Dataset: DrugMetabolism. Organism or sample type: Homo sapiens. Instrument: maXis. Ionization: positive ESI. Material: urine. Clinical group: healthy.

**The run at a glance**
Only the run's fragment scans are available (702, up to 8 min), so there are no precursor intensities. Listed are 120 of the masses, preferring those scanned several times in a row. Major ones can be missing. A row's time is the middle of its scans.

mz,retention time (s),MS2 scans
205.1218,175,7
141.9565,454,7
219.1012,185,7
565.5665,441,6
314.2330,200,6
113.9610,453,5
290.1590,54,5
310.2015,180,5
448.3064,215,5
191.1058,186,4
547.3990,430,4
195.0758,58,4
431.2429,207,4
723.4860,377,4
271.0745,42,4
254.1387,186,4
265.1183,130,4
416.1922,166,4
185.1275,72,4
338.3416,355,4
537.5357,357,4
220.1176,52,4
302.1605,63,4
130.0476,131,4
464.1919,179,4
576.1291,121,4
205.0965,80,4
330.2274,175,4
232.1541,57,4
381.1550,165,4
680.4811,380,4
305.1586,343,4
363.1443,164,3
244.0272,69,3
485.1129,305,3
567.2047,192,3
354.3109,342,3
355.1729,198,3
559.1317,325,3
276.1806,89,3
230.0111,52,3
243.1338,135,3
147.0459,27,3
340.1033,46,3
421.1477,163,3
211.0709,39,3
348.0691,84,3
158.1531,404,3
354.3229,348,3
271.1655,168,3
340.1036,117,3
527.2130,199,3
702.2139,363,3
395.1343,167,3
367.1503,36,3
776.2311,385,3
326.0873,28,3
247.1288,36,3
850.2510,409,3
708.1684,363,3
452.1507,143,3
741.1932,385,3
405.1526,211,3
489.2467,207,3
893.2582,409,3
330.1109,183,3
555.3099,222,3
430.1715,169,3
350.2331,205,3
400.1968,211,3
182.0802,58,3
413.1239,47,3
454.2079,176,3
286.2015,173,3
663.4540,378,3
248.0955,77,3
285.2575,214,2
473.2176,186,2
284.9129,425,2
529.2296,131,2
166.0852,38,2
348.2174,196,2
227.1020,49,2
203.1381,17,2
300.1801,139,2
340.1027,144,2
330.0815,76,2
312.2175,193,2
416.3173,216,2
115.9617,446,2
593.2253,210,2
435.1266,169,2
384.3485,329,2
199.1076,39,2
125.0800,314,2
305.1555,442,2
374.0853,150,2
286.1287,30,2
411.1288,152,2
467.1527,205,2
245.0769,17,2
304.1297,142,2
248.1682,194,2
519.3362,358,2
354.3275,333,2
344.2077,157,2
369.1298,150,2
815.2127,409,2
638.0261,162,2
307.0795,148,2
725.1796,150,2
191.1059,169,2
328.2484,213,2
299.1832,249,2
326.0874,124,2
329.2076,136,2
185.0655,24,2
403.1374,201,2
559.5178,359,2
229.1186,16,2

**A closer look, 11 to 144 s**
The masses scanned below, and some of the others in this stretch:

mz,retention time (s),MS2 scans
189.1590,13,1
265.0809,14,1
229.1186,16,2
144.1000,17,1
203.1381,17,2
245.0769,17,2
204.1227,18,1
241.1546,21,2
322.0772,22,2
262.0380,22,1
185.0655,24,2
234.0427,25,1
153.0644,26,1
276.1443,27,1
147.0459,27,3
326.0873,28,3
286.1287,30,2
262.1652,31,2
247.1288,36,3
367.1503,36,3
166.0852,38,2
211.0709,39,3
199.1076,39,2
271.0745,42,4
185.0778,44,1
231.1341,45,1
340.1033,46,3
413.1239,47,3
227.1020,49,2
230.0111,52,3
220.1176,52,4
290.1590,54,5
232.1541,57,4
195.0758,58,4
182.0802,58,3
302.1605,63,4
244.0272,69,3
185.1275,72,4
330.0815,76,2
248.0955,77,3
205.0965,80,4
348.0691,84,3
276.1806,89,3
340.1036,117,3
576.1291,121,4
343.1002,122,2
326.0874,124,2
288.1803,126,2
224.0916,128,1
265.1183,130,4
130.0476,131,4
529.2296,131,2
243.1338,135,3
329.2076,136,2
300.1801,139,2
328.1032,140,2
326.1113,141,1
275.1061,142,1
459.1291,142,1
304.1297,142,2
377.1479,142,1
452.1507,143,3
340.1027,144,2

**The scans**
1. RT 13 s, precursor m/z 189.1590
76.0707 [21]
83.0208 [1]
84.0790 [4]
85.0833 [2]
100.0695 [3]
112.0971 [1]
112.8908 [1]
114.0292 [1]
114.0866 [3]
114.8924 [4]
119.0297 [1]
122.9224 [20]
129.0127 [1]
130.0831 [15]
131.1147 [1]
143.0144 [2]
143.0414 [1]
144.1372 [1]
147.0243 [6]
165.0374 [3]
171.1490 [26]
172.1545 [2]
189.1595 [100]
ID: Ion formula C9H21N2O2+; adduct and structure open.

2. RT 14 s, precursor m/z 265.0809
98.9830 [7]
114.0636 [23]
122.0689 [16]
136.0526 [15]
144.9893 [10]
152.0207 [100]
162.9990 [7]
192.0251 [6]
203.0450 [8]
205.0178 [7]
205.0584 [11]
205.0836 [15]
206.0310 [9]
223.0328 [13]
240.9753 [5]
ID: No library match. No formula scored well. Mass differences fit C3H6 to 223.0328, C2H4O2 to 205.0584. By mass alone: 114.0636 C4H8N3O+.

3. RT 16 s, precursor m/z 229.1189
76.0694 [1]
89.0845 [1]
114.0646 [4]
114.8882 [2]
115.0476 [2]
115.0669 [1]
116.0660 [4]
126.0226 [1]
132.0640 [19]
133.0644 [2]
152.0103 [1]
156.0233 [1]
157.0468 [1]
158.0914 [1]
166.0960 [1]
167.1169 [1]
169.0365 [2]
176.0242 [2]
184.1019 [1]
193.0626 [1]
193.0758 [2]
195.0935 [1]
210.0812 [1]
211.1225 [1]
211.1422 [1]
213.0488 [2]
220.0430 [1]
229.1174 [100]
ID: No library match. No formula scored well. By mass alone: 132.0640 C5H10NO3+.

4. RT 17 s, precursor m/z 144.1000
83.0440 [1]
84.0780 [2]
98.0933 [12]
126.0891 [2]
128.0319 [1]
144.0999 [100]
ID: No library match. No formula scored well. Mass differences fit H2O to 126.0891, CH2O2 to 98.0933, C2H4O2 to 84.0780.

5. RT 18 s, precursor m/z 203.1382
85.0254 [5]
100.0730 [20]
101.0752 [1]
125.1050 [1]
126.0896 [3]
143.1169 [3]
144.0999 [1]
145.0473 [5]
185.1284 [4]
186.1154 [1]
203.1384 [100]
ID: Ion C9H19N2O3+, likely [M+H]+ of C9H18N2O3; structure open.

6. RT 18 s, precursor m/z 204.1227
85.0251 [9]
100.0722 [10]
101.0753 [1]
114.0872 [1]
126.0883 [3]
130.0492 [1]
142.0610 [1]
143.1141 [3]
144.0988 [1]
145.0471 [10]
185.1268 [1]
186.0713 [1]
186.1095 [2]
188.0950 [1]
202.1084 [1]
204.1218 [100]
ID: Ion formula C9H18NO4+; adduct and structure open. This scan alone may not settle the call.

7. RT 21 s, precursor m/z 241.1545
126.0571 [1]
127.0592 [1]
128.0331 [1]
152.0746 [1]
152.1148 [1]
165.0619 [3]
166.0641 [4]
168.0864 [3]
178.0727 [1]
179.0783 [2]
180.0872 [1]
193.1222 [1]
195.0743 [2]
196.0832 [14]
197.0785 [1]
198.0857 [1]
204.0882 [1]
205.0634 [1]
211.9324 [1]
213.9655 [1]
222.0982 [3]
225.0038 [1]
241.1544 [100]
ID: Ion formula probably C12H21N2O3+.

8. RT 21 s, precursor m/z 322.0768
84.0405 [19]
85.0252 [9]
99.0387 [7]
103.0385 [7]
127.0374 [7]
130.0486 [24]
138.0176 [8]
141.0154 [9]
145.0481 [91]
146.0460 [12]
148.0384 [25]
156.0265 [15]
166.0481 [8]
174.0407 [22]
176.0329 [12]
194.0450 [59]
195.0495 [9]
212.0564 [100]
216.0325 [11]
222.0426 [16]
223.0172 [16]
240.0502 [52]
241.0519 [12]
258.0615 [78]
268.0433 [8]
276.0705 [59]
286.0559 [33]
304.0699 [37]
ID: Ion C11H16NO10+, likely [M+H]+ of C11H15NO10; structure open. Likely class: Carboxylic acids and derivatives.
Chance of each structure for C11H15NO10 [M+H]+: O=C(O)CCC(NC(=O)CC(O)(CC(=O)O)C(=O)O)C(=O)O, p=14%; O=C(O)CCC(NC(CC(C(=O)O)C(=O)O)C(=O)O)C(=O)O (in silico), p=5%; none of these, p=81%
Fragment ions: 286.0559 C11H12NO8+; 276.0705 C10H14NO8+; 268.0433 C11H10NO7+; 240.0502 C10H10NO6+; 216.0325 C4H10NO9+; 194.0450 C9H8NO4+; 176.0329 C9H6NO3+; 166.0481 C8H8NO3+; 156.0265 C6H6NO4+; 148.0384 C8H6NO2+; 145.0481 C6H9O4+; 141.0154 C6H5O4+; 138.0176 C6H4NO3+; 130.0486 C5H8NO3+; 127.0374 C6H7O3+; 103.0385 C4H7O3+

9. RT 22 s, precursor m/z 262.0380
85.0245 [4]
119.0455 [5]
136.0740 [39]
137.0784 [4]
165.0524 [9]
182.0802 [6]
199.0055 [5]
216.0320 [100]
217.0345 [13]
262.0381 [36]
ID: Likely tyrosine O-sulfate, NC(Cc1ccc(OS(=O)(=O)O)cc1)C(=O)O (C9H11NO6S, [M+H]+).
Chance of each structure for C9H11NO6S [M+H]+: tyrosine O-sulfate, NC(Cc1ccc(OS(=O)(=O)O)cc1)C(=O)O, p=73%; none of these, p=27%
Fragment ions: 262.0381 precursor; 216.0320 C8H10NO4S+; 199.0055 C8H7O4S+; 182.0802 C9H12NO3+ (*Oc1ccc(CC(N)C(=O)O)cc1); 165.0524 C9H9O3+; 136.0740 C8H10NO+ tyrosine immonium

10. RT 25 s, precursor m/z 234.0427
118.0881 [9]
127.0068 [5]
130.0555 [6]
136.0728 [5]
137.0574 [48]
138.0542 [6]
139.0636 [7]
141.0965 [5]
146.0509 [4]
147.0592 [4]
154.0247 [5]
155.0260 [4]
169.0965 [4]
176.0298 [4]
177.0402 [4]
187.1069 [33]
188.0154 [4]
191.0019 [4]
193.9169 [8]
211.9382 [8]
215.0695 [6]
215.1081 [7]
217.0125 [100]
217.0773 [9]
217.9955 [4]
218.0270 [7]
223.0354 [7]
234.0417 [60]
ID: Ion formula C8H12NO5S+; adduct and structure open. Likely class: Organic sulfuric acids and derivatives. This scan alone may not settle the call.
Fragment ions: 234.0417 precursor; 217.0125 C8H9O5S+; 138.0542 C7H8NO2+; 137.0574 C8H9O2+; 136.0728 C8H10NO+

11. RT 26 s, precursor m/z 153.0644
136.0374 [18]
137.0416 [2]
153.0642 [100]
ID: Ion C7H9N2O2+, likely [M+H]+ of C7H8N2O2; structure open. This scan alone may not settle the call.
Chance of each structure for C7H8N2O2 [M+H]+: N1-Methyl-4-pyridone-3-carboxamide, Cn1ccc(=O)c(C(N)=O)c1, p=25%; 1,5,6,7-tetrahydrocyclopenta[d]pyrimidine-2,4-dione, O=c1[nH]c2c(c(=O)[nH]1)CCC2, p=3%; none of these, p=72%
Fragment ions: 153.0642 precursor; 136.0374 C7H6NO2+

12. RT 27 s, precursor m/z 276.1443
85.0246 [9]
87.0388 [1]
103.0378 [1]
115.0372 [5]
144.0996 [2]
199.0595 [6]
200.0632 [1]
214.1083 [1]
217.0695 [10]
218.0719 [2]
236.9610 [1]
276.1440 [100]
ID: Tentatively the lipid CAR 5:1;O2 (C12H21NO6, [M+H]+).
Fragment ions: 276.1440 precursor; 217.0695 C9H13O6+; 199.0595 C9H11O5+; 144.0996 C7H14NO2+; 115.0372 C5H7O3+; 103.0378 C4H7O3+

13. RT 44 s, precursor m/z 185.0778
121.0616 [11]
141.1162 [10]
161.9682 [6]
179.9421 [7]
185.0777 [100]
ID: Ion formula probably C7H14NaO4+.

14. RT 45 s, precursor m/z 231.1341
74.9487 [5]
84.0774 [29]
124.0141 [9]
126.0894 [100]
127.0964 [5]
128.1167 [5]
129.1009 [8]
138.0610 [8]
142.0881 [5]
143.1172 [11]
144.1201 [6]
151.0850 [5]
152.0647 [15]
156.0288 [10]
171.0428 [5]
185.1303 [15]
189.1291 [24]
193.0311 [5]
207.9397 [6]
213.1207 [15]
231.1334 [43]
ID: [M+H]+ of C10H18N2O4; best candidate, uncertain: N,N'-Diacetyl-lysine, CC(=O)NCCCCC(NC(C)=O)C(=O)O. This scan alone may not settle the call.
Chance of each structure for C10H18N2O4 [M+H]+: N,N'-Diacetyl-lysine, CC(=O)NCCCCC(NC(C)=O)C(=O)O, p=62%; none of these, p=38%
Fragment ions: 231.1334 precursor; 213.1207 C10H17N2O3+; 151.0850 C8H11N2O+; 143.1172 C7H15N2O+; 129.1009 C6H13N2O+; 126.0894 C7H12NO+

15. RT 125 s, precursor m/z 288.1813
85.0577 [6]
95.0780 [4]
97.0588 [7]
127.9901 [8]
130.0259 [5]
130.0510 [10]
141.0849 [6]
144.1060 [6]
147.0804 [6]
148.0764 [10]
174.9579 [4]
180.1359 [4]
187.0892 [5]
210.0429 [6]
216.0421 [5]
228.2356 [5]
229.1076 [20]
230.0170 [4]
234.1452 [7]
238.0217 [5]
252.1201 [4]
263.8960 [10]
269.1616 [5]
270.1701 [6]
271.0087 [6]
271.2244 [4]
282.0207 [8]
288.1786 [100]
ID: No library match. No formula scored well. Mass differences fit H2O to 270.1701, C3H9N to 229.1076.

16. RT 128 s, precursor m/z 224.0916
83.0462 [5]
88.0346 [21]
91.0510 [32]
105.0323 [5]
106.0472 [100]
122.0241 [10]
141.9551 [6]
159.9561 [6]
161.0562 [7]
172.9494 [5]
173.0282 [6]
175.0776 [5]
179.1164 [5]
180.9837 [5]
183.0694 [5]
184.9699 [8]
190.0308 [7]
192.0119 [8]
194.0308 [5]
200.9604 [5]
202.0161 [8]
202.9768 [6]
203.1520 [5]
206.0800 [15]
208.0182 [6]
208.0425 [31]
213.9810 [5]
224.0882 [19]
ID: Ion C11H14NO4+, likely [M+H]+ of C11H13NO4; structure open.
Chance of each structure for C11H13NO4 [M+H]+: phenylacetylserine, O=C(Cc1ccccc1)NC(CO)C(=O)O, p=15%; none of these, p=85%
Fragment ions: 224.0882 precursor; 206.0800 C11H12NO3+; 122.0241 C6H4NO2+; 106.0472 C3H8NO3+; 105.0323 C7H5O+

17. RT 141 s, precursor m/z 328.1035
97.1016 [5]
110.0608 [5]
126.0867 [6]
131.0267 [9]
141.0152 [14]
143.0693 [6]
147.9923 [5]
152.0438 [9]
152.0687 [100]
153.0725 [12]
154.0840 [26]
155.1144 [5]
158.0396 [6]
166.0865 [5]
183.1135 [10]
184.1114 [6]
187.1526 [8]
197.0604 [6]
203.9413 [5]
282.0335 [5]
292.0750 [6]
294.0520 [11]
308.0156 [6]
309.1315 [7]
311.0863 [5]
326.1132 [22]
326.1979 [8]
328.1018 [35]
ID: [M+H]+ of C14H17NO8; a weak lead is Acetaminophen glucuronide, CC(=O)Nc1ccc(OC2OC(C(=O)O)C(O)C(O)C2O)cc1 or something close to it.
Chance of each structure for C14H17NO8 [M+H]+: Acetaminophen glucuronide, CC(=O)Nc1ccc(OC2OC(C(=O)O)C(O)C(O)C2O)cc1, p=26%; none of these, p=74%
Fragment ions: 328.1018 precursor; 166.0865 C9H12NO2+; 154.0840 C8H12NO2+; 152.0687 C8H10NO2+; 143.0693 C7H11O3+; 97.1016 C7H13+

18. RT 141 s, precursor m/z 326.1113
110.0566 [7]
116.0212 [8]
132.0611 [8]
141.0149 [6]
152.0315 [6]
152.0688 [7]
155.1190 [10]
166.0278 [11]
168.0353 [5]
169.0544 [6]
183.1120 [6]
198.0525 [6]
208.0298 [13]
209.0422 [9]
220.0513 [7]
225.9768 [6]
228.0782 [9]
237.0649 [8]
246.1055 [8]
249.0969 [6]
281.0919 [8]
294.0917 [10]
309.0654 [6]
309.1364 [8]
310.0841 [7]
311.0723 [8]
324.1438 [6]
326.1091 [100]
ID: Ion formula C15H17N3NaO4+; adduct and structure open. This ion alone may not settle the call.

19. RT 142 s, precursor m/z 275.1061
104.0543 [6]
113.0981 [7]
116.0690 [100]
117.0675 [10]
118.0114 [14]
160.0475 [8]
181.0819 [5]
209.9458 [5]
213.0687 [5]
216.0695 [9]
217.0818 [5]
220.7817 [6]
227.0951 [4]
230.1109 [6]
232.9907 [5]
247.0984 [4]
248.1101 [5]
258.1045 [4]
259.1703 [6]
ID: Ion C11H19N2O4S+, likely [M+H]+ of C11H18N2O4S; structure open. This scan alone may not settle the call.
Chance of each structure for C11H18N2O4S [M+H]+: CSCCC(NC=O)C(=O)N1CCCC1C(=O)O (in silico), p=20%; none of these, p=80%
Fragment ions: 213.0687 C9H13N2O2S+; 118.0114 C3H4NO4+; 117.0675 C9H9+; 116.0690 C5H10NO2+

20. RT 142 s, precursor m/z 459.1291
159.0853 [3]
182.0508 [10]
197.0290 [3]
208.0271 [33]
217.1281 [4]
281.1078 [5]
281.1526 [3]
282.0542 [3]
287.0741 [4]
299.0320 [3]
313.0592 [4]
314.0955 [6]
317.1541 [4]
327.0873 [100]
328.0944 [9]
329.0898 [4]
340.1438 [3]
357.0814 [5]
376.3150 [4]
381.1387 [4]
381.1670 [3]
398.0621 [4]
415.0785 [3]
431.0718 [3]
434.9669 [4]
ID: Ion C16H23N6O8S+, likely [M+H]+ of C16H22N6O8S; structure open. Likely class: Purine nucleosides.
Chance of each structure for C16H22N6O8S [M+H]+: CSc1nc(NC(=O)NC(C(=O)O)C(C)O)c2ncn(C3OC(CO)C(O)C3O)c2n1, p=43%; CC(O)C(NC(=O)NC1(C)N=CC2=NC(=S)N(C3OC(CO)C(O)C3O)C2=N1)C(=O)O, p=5%; CSc1nc(NC(=O)NC(C(=O)O)C(C)O)c2ncn(C3(O)COC(CO)C3O)c2n1, p=3%; CSc1nc(NC(=O)NC(C(=O)O)C(C)O)c2ncn(C3(CO)OCC(O)C3O)c2n1, p=3%; CSc1ncc2nc(NC(=O)NC(C(=O)O)C(C)O)n(C3OC(CO)C(O)C3O)c2n1, p=3%; none of these, p=43%
Fragment ions: 381.1387 C16H21N4O7+; 328.0944 C13H18N3O5S+; 313.0592 C11H13N4O5S+; 217.1281 C8H17N4O3+

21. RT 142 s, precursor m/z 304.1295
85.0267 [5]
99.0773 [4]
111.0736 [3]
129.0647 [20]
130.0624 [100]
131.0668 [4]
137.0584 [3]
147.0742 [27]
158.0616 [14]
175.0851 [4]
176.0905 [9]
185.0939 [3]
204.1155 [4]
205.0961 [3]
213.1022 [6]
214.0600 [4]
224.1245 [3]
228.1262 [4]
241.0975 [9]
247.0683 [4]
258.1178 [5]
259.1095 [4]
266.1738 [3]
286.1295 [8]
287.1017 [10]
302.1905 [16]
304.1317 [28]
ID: [M+H]+ of C15H17N3O4; best candidate, uncertain: indol-3-ylacetylglutamine, NC(=O)CCC(NC(=O)Cc1c[nH]c2ccccc12)C(=O)O.
Chance of each structure for C15H17N3O4 [M+H]+: indol-3-ylacetylglutamine, NC(=O)CCC(NC(=O)Cc1c[nH]c2ccccc12)C(=O)O, p=63%; NC(=O)CCC(NC(=O)Cc1cc2ccccc2[nH]1)C(=O)O, p=5%; none of these, p=32%
Fragment ions: 287.1017 C15H15N2O4+; 213.1022 C13H13N2O+; 176.0905 C7H14NO4+; 147.0742 C5H11N2O3+; 130.0624 C9H8N+; 129.0647 C5H9N2O2+; 85.0267 C4H5O2+

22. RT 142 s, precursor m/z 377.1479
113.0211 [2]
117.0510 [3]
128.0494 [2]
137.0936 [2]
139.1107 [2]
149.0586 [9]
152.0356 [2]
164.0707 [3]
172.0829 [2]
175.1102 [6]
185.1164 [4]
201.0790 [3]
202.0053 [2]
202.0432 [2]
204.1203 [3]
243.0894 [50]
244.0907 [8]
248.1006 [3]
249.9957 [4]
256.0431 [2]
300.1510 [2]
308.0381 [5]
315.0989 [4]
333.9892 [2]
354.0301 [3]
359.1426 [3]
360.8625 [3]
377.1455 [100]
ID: Ion formula C17H21N4O6+; adduct and structure open. This scan alone may not settle the call.

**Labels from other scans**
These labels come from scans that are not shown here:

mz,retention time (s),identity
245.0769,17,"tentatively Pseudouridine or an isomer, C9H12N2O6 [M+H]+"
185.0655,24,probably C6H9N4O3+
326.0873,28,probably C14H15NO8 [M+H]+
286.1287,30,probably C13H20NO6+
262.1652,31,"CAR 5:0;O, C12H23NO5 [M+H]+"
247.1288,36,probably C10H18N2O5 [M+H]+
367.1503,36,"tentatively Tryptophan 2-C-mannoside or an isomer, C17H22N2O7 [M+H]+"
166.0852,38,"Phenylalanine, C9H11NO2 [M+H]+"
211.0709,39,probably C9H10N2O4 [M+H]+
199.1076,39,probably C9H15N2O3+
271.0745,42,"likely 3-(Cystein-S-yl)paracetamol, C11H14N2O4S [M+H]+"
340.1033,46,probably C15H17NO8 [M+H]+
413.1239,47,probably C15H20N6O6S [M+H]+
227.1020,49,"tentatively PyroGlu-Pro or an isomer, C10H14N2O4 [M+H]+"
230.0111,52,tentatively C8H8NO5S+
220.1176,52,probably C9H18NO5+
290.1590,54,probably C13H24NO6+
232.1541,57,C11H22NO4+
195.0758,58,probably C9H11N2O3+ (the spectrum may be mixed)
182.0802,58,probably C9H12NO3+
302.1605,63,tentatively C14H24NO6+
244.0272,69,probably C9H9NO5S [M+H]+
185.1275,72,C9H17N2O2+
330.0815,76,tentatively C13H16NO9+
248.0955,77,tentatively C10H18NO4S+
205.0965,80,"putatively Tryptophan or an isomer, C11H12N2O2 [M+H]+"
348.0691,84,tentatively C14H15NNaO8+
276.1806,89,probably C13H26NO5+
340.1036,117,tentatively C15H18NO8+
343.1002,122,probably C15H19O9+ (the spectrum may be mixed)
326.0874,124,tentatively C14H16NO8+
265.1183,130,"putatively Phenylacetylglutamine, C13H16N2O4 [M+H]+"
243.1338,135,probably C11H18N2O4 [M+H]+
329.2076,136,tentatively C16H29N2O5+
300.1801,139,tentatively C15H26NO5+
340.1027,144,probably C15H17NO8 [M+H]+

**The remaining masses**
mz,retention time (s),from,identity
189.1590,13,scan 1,probably C9H21N2O2+
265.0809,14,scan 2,unknown
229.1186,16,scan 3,unknown
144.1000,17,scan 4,unknown
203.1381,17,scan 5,probably C9H18N2O3 [M+H]+
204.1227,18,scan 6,probably C9H18NO4+
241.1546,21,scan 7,tentatively C12H21N2O3+
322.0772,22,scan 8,probably C11H15NO10 [M+H]+
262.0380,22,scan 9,"likely tyrosine O-sulfate, C9H11NO6S [M+H]+"
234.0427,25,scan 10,probably C8H12NO5S+
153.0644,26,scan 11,probably C7H8N2O2 [M+H]+
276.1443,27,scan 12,"tentatively CAR 5:1;O2, C12H21NO6 [M+H]+"
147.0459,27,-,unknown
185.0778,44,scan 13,tentatively C7H14NaO4+
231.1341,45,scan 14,"tentatively N,N'-Diacetyl-lysine, C10H18N2O4 [M+H]+"
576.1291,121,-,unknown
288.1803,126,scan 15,unknown
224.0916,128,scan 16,probably C11H13NO4 [M+H]+
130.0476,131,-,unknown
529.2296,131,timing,probably [2M+H]+ of the molecule that gives 265.1183 (putatively Phenylacetylglutamine)
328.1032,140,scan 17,"tentatively Acetaminophen glucuronide or an isomer, C14H17NO8 [M+H]+"
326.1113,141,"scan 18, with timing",probably [M+Na]+ of the molecule that gives 304.1297 (tentatively indol-3-ylacetylglutamine)
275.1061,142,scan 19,probably C11H18N2O4S [M+H]+
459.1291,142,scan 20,probably C16H22N6O8S [M+H]+
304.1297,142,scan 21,"tentatively indol-3-ylacetylglutamine, C15H17N3O4 [M+H]+"
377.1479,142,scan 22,probably C17H21N4O6+
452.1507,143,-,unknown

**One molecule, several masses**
- At 130 s, 2 masses probably come from one molecule, putatively Phenylacetylglutamine (C13H16N2O4): 265.1183 [M+H]+ and 529.2296 [2M+H]+.
- At 142 s, 2 masses probably come from one molecule, tentatively indol-3-ylacetylglutamine (C15H17N3O4): 304.1297 [M+H]+ and 326.1113 [M+Na]+.